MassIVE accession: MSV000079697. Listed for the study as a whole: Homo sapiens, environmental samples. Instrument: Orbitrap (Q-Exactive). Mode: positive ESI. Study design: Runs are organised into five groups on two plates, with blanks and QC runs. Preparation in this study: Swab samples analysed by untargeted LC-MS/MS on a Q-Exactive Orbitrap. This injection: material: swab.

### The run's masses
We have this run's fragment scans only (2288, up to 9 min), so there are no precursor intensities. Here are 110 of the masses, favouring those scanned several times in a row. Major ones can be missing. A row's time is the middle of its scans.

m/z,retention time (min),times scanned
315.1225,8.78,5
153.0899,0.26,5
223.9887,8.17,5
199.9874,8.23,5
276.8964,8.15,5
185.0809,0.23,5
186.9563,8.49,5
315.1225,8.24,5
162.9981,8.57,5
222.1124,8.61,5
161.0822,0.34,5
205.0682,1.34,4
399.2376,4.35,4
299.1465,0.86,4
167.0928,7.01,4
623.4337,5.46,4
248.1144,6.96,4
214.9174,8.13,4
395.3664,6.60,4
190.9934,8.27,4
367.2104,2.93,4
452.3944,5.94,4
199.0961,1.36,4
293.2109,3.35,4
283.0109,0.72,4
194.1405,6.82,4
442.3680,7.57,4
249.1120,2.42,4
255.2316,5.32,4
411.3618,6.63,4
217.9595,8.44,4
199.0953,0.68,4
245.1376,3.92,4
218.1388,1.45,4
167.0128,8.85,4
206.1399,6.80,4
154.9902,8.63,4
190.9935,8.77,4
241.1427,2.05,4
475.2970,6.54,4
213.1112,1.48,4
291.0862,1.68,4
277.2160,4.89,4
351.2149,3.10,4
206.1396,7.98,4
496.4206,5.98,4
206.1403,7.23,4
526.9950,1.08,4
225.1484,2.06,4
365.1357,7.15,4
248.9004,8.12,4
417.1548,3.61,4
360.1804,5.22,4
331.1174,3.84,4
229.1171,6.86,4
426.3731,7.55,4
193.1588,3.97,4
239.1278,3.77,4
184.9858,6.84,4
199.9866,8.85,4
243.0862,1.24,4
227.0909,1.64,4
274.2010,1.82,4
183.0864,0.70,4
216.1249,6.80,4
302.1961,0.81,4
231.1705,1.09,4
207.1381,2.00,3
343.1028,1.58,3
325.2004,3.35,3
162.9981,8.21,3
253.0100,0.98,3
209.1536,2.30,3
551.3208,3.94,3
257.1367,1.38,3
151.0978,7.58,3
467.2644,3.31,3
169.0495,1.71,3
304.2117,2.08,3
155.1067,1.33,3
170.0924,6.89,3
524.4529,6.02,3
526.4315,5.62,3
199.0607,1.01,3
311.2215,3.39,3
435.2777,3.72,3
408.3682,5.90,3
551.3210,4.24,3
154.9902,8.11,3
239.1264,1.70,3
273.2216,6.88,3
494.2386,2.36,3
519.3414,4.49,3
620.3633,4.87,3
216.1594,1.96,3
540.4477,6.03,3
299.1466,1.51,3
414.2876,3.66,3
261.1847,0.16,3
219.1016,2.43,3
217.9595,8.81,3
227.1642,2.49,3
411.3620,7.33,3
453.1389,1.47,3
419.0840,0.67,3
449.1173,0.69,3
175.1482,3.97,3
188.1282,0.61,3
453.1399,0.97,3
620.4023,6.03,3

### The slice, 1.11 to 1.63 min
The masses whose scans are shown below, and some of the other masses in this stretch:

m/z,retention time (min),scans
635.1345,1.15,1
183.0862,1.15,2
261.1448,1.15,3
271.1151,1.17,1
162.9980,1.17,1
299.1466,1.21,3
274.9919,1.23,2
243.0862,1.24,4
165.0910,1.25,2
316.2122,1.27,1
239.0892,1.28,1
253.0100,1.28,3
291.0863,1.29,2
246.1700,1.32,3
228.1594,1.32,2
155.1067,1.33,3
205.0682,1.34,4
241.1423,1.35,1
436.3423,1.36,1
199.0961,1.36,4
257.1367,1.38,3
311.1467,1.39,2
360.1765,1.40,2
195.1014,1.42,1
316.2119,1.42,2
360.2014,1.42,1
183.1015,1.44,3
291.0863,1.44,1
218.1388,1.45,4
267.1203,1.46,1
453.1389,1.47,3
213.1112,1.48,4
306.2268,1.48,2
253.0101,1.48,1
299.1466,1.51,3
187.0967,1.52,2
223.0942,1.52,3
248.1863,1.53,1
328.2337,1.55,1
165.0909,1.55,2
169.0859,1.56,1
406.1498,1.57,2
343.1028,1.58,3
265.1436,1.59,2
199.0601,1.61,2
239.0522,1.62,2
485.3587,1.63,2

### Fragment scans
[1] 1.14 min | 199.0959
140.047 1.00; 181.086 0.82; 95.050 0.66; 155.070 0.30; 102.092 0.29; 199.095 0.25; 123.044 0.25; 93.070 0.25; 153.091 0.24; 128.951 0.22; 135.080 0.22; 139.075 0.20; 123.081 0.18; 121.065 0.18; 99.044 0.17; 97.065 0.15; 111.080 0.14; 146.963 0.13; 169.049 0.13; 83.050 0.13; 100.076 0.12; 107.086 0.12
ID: Precursor loses H2O to 181.086, CH2O2 to 153.091, C2H4O2 to 139.075, CH2O2 + H2O to 135.080. Ion C10H15O4+, likely [M+H]+ of C10H14O4; structure open. This scan alone may not settle the call. (p = 0.83)

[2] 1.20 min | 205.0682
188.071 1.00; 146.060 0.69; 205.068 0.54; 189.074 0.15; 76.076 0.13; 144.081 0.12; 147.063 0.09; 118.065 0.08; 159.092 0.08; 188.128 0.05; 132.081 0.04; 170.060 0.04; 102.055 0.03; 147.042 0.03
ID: By mass alone: 159.092 C10H11N2+, 144.081 C10H10N+. Formula: undetermined. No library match.

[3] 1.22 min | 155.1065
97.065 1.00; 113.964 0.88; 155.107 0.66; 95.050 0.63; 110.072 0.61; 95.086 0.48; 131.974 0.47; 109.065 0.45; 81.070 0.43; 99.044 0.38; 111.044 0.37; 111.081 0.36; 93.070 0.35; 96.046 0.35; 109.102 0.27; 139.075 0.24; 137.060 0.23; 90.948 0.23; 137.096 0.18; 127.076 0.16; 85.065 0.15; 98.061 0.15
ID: Precursor loses CH2O2 to 109.102, C2H6O to 109.065, C4H8 to 99.044, C2H4O2 to 95.086. Ion C9H15O2+, likely [M+H]+ of C9H14O2; structure open. (p = 0.82)

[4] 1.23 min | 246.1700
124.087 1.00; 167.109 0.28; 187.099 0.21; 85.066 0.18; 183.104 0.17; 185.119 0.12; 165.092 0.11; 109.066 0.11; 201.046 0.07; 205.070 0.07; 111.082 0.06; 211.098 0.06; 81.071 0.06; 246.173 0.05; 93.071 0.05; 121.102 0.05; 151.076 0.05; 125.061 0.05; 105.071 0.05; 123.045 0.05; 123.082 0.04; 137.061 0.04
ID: The ion is C12H24NO4+. This scan alone may not settle the call.

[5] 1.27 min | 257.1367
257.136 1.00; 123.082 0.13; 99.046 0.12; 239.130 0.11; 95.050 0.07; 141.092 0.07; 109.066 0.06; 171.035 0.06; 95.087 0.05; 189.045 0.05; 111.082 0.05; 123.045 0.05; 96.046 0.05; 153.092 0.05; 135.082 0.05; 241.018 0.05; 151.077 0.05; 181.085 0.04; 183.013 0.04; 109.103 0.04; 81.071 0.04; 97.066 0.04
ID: Formula: undetermined. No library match.

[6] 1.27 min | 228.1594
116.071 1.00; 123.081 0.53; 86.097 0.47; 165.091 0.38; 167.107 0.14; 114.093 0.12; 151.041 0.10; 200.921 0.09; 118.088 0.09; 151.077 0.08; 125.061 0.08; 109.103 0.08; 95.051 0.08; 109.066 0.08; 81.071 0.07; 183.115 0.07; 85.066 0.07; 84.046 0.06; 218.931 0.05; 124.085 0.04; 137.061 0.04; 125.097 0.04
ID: The ion is C12H22NO3+. This scan alone may not settle the call. (p = 0.98)

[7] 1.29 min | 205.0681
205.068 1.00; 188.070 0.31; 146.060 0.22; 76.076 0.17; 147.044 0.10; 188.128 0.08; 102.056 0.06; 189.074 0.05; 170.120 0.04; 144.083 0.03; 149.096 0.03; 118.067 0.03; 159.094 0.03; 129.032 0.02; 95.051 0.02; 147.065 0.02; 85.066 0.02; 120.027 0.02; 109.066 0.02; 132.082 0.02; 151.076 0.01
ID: Ion formula probably C6H14NaO6+. The call may need more than this one scan.

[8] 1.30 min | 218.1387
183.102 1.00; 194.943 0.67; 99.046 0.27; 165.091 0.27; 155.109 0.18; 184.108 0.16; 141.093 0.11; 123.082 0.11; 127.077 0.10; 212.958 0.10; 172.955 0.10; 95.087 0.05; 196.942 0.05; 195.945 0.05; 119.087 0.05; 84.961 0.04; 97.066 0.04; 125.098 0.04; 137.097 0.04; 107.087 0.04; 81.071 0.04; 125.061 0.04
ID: Precursor loses H2O + NH3 to 183.102. The ion is C10H20NO4+. This scan alone may not settle the call.

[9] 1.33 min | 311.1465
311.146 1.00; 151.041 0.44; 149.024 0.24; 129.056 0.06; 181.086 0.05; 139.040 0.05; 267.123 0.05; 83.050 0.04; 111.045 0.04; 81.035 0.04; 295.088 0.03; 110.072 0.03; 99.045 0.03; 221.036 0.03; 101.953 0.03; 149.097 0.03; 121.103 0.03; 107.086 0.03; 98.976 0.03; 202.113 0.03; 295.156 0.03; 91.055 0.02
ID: Ion formula probably C14H24NaO6+.

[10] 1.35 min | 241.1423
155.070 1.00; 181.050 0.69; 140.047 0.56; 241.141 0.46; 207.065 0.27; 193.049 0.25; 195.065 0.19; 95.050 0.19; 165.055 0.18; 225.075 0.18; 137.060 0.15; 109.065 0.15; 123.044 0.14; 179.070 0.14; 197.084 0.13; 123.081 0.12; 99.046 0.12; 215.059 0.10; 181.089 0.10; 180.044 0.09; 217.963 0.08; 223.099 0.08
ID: Ion formula probably C13H21O4+. This scan alone may not settle the call. (p = 0.65).
Structure candidates for C13H20O4 [M+H]+, most likely first: tridecane-2,5,8,11-tetrone, CCC(=O)CCC(=O)CCC(=O)CCC(C)=O: 0.06; tridecane-2,5,8,12-tetrone, CC(=O)CCCC(=O)CCC(=O)CCC(C)=O: 0.04; tridecane-2,5,9,12-tetrone, CC(=O)CCC(=O)CCCC(=O)CCC(C)=O: 0.04; something else: 0.86

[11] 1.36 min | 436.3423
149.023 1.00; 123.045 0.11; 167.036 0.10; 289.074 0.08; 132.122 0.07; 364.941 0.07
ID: The ion is C26H46NO4+. (p = 0.92). Class: Benzene and substituted derivatives.
Structure candidates for C26H42O4 [M+NH4]+, most likely first: Dinonyl phthalate, CCCCCCCCCOC(=O)c1ccccc1C(=O)OCCCCCCCCC: 0.16; 2-octadecoxycarbonylbenzoic acid, CCCCCCCCCCCCCCCCCCOC(=O)c1ccccc1C(=O)O: 0.08; 2-(16-methylheptadecan-7-yloxycarbonyl)benzoic acid, CCCCCCC(CCCCCCCCC(C)C)OC(=O)c1ccccc1C(=O)O: 0.06; 2-(2-methylheptadecan-4-yloxycarbonyl)benzoic acid, CCCCCCCCCCCCCC(CC(C)C)OC(=O)c1ccccc1C(=O)O: 0.04; Octyl decyl phthalate, CCCCCCCCCCOC(=O)c1ccccc1C(=O)OCCCCCCCC: 0.04; something else: 0.62

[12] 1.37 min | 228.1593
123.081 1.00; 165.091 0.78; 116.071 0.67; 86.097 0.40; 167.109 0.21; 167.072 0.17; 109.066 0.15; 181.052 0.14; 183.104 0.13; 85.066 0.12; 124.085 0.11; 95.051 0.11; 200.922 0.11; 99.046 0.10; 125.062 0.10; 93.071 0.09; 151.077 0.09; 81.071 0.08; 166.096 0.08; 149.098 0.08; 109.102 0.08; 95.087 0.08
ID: Ion C12H22NO3+, likely [M+H]+ of C12H21NO3; structure open. This scan alone may not settle the call. (p = 0.70)

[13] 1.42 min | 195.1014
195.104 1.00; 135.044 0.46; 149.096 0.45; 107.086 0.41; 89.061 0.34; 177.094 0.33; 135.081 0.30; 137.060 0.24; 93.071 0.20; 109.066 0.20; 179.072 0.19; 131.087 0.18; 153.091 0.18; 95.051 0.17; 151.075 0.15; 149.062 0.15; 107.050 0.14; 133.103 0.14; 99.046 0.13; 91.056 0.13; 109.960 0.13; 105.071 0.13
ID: Precursor loses C2H2O to 153.091, CH2O2 to 149.096, C2H4O2 to 135.081. By mass alone: 135.081 C9H11O+, 107.086 C8H11+, 107.050 C7H7O+. Candidate ion formulas, none certain: C11H15O3+ 0.70. If right, neutral C11H14O3, [M+H]+. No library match.

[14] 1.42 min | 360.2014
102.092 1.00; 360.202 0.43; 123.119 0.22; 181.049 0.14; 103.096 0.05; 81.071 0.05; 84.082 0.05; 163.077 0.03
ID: By mass alone: 102.092 C5H12NO+. Candidate ion formulas, none certain: C17H30NO7+ 0.25. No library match.

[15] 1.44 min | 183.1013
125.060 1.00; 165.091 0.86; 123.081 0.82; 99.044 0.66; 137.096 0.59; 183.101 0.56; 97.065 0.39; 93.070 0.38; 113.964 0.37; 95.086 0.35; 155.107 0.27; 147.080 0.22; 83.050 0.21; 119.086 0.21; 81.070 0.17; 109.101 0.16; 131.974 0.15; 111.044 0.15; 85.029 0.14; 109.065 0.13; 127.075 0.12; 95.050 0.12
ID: The ion is C10H15O3+. (p = 1.00)

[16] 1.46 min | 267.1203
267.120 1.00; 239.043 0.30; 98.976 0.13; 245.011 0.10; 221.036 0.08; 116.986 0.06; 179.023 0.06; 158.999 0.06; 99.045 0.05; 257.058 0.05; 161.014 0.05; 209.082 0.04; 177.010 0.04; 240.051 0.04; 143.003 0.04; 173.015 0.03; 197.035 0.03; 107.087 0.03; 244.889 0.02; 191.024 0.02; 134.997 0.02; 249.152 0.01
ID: Ion formula probably C12H20NaO5+. This scan alone may not settle the call.

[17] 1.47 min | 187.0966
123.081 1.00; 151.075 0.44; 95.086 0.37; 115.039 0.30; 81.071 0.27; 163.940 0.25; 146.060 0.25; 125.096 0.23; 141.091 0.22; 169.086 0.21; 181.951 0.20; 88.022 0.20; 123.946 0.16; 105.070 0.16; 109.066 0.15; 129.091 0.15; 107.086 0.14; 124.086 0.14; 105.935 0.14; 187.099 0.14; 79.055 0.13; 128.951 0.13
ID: Ion C9H15O4+, likely [M+H]+ of C9H14O4; structure open. (p = 0.92)

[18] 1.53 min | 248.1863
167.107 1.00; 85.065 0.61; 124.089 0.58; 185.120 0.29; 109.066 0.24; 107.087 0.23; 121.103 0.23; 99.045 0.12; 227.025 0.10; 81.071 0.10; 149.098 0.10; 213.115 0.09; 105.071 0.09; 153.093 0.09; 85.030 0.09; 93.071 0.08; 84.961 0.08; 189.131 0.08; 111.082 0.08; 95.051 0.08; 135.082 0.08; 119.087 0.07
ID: Ion C12H26NO4+, likely [M+NH4]+ of C12H22O4; structure open. This scan alone may not settle the call. (p = 0.79)

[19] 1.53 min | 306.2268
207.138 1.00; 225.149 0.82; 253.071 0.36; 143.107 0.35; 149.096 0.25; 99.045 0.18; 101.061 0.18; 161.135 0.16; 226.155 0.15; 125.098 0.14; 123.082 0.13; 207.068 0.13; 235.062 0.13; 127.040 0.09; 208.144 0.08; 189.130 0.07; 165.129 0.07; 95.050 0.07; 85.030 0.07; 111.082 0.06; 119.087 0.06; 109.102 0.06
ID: Ion formula probably C15H32NO5+. The call may need more than this one scan. (p = 0.54)

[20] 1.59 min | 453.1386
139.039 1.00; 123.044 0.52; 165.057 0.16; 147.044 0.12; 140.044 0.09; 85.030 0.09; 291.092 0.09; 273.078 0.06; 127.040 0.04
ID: Ion C21H25O11+, likely [M+H]+ of C21H24O11; structure open. (p = 0.98). Class: Flavonoids.
Structure candidates for C21H24O11 [M+H]+, most likely first: Catechin 7-O-glucopyranoside, OCC1OC(Oc2cc(O)c3c(c2)OC(c2ccc(O)c(O)c2)C(O)C3)C(O)C(O)C1O: 0.50; Catechin-5-O-glucoside, OCC1OC(Oc2cc(O)cc3c2CC(O)C(c2ccc(O)c(O)c2)O3)C(O)C(O)C1O: 0.17; Catechin 4'-O-glucopyranoside, OCC1OC(Oc2ccc(C3Oc4cc(O)cc(O)c4CC3O)cc2O)C(O)C(O)C1O: 0.07; Catechin 3'-glucoside, OCC1OC(Oc2cc(C3Oc4cc(O)cc(O)c4CC3O)ccc2O)C(O)C(O)C1O: 0.05; something else: 0.21

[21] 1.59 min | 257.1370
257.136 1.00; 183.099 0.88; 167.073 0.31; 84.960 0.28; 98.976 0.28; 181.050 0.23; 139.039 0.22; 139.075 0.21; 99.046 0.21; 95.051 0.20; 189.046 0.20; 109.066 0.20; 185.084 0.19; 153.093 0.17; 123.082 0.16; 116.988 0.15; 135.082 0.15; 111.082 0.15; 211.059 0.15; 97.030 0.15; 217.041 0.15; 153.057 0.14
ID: By mass alone: 139.039 C7H7O3+. Formula: undetermined. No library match.

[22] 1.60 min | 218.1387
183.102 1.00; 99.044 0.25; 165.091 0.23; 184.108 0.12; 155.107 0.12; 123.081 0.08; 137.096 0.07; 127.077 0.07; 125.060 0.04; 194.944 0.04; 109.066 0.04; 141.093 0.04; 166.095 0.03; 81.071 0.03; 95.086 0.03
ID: Ion C10H20NO4+, likely [M+NH4]+ of C10H16O4; structure open. (p = 0.99).
Structure candidates for C10H16O4 [M+NH4]+, most likely first: 6,9-dioxo-decanoic acid, CC(=O)CCC(=O)CCCCC(=O)O: 0.18; something else: 0.82

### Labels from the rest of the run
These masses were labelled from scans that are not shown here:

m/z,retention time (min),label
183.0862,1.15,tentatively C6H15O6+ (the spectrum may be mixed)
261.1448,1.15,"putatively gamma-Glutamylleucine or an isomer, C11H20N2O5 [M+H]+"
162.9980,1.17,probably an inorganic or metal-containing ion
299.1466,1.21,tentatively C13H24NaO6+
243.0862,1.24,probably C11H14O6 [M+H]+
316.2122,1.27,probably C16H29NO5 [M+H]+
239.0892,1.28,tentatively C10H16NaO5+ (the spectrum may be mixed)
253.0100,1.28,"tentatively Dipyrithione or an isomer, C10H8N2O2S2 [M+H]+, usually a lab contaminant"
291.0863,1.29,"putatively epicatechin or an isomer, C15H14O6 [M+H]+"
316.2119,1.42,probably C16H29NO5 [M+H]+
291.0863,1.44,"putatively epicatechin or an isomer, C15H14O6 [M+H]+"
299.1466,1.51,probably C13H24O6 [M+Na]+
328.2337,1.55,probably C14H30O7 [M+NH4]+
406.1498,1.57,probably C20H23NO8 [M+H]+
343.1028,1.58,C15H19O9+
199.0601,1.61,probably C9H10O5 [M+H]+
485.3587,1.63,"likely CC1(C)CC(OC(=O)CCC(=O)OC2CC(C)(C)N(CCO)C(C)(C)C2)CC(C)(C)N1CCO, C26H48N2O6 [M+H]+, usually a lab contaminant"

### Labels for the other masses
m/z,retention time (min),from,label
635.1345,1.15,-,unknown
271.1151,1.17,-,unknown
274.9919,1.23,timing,"probably [M+Na]+ of the molecule that gives 253.0100 (tentatively Dipyrithione or an isomer), usually a lab contaminant"
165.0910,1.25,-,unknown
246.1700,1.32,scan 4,probably C12H24NO4+
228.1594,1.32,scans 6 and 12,probably C12H21NO3 [M+H]+
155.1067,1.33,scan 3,probably C9H14O2 [M+H]+
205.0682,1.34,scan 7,tentatively C6H14NaO6+
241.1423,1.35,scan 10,tentatively C13H21O4+
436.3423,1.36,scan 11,C26H46NO4+
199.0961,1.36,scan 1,probably C10H14O4 [M+H]+
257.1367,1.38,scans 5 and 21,unknown
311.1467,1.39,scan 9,tentatively C14H24NaO6+
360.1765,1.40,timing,probably [M+2Na-H]+ of the molecule that gives 316.2119 (C16H29NO5)
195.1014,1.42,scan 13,unknown
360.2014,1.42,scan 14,unknown
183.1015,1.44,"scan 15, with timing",probably [M+H-H2O]+ of the molecule that gives 218.1388 (C10H16O4)
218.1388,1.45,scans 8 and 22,probably C10H16O4 [M+NH4]+
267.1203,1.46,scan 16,tentatively C12H20NaO5+
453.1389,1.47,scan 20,probably C21H24O11 [M+H]+
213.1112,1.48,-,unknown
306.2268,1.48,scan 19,tentatively C15H32NO5+
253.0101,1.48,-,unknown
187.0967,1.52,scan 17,probably C9H14O4 [M+H]+
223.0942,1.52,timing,probably [M+Na]+ of the molecule that gives 218.1388 (C10H16O4)
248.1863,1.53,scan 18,probably C12H22O4 [M+NH4]+
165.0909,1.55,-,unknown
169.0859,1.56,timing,probably [M+H-H2O]+ of the molecule that gives 187.0967 (C9H14O4)
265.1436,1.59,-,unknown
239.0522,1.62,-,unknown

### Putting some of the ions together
- At 1.28 min, 2 masses probably come from one molecule, tentatively Dipyrithione or an isomer (C10H8N2O2S2), usually a lab contaminant: 253.0100 [M+H]+ and 274.9919 [M+Na]+.
- At 1.42 min, 2 masses probably come from one molecule, C16H29NO5: 316.2119 [M+H]+ and 360.1765 [M+2Na-H]+.
- At 1.45 min, 3 masses probably come from one molecule, C10H16O4: 218.1388 [M+NH4]+, 223.0942 [M+Na]+ and 183.1015 [M+H-H2O]+.
- At 1.52 min, 2 masses probably come from one molecule, C9H14O4: 187.0967 [M+H]+ and 169.0859 [M+H-H2O]+.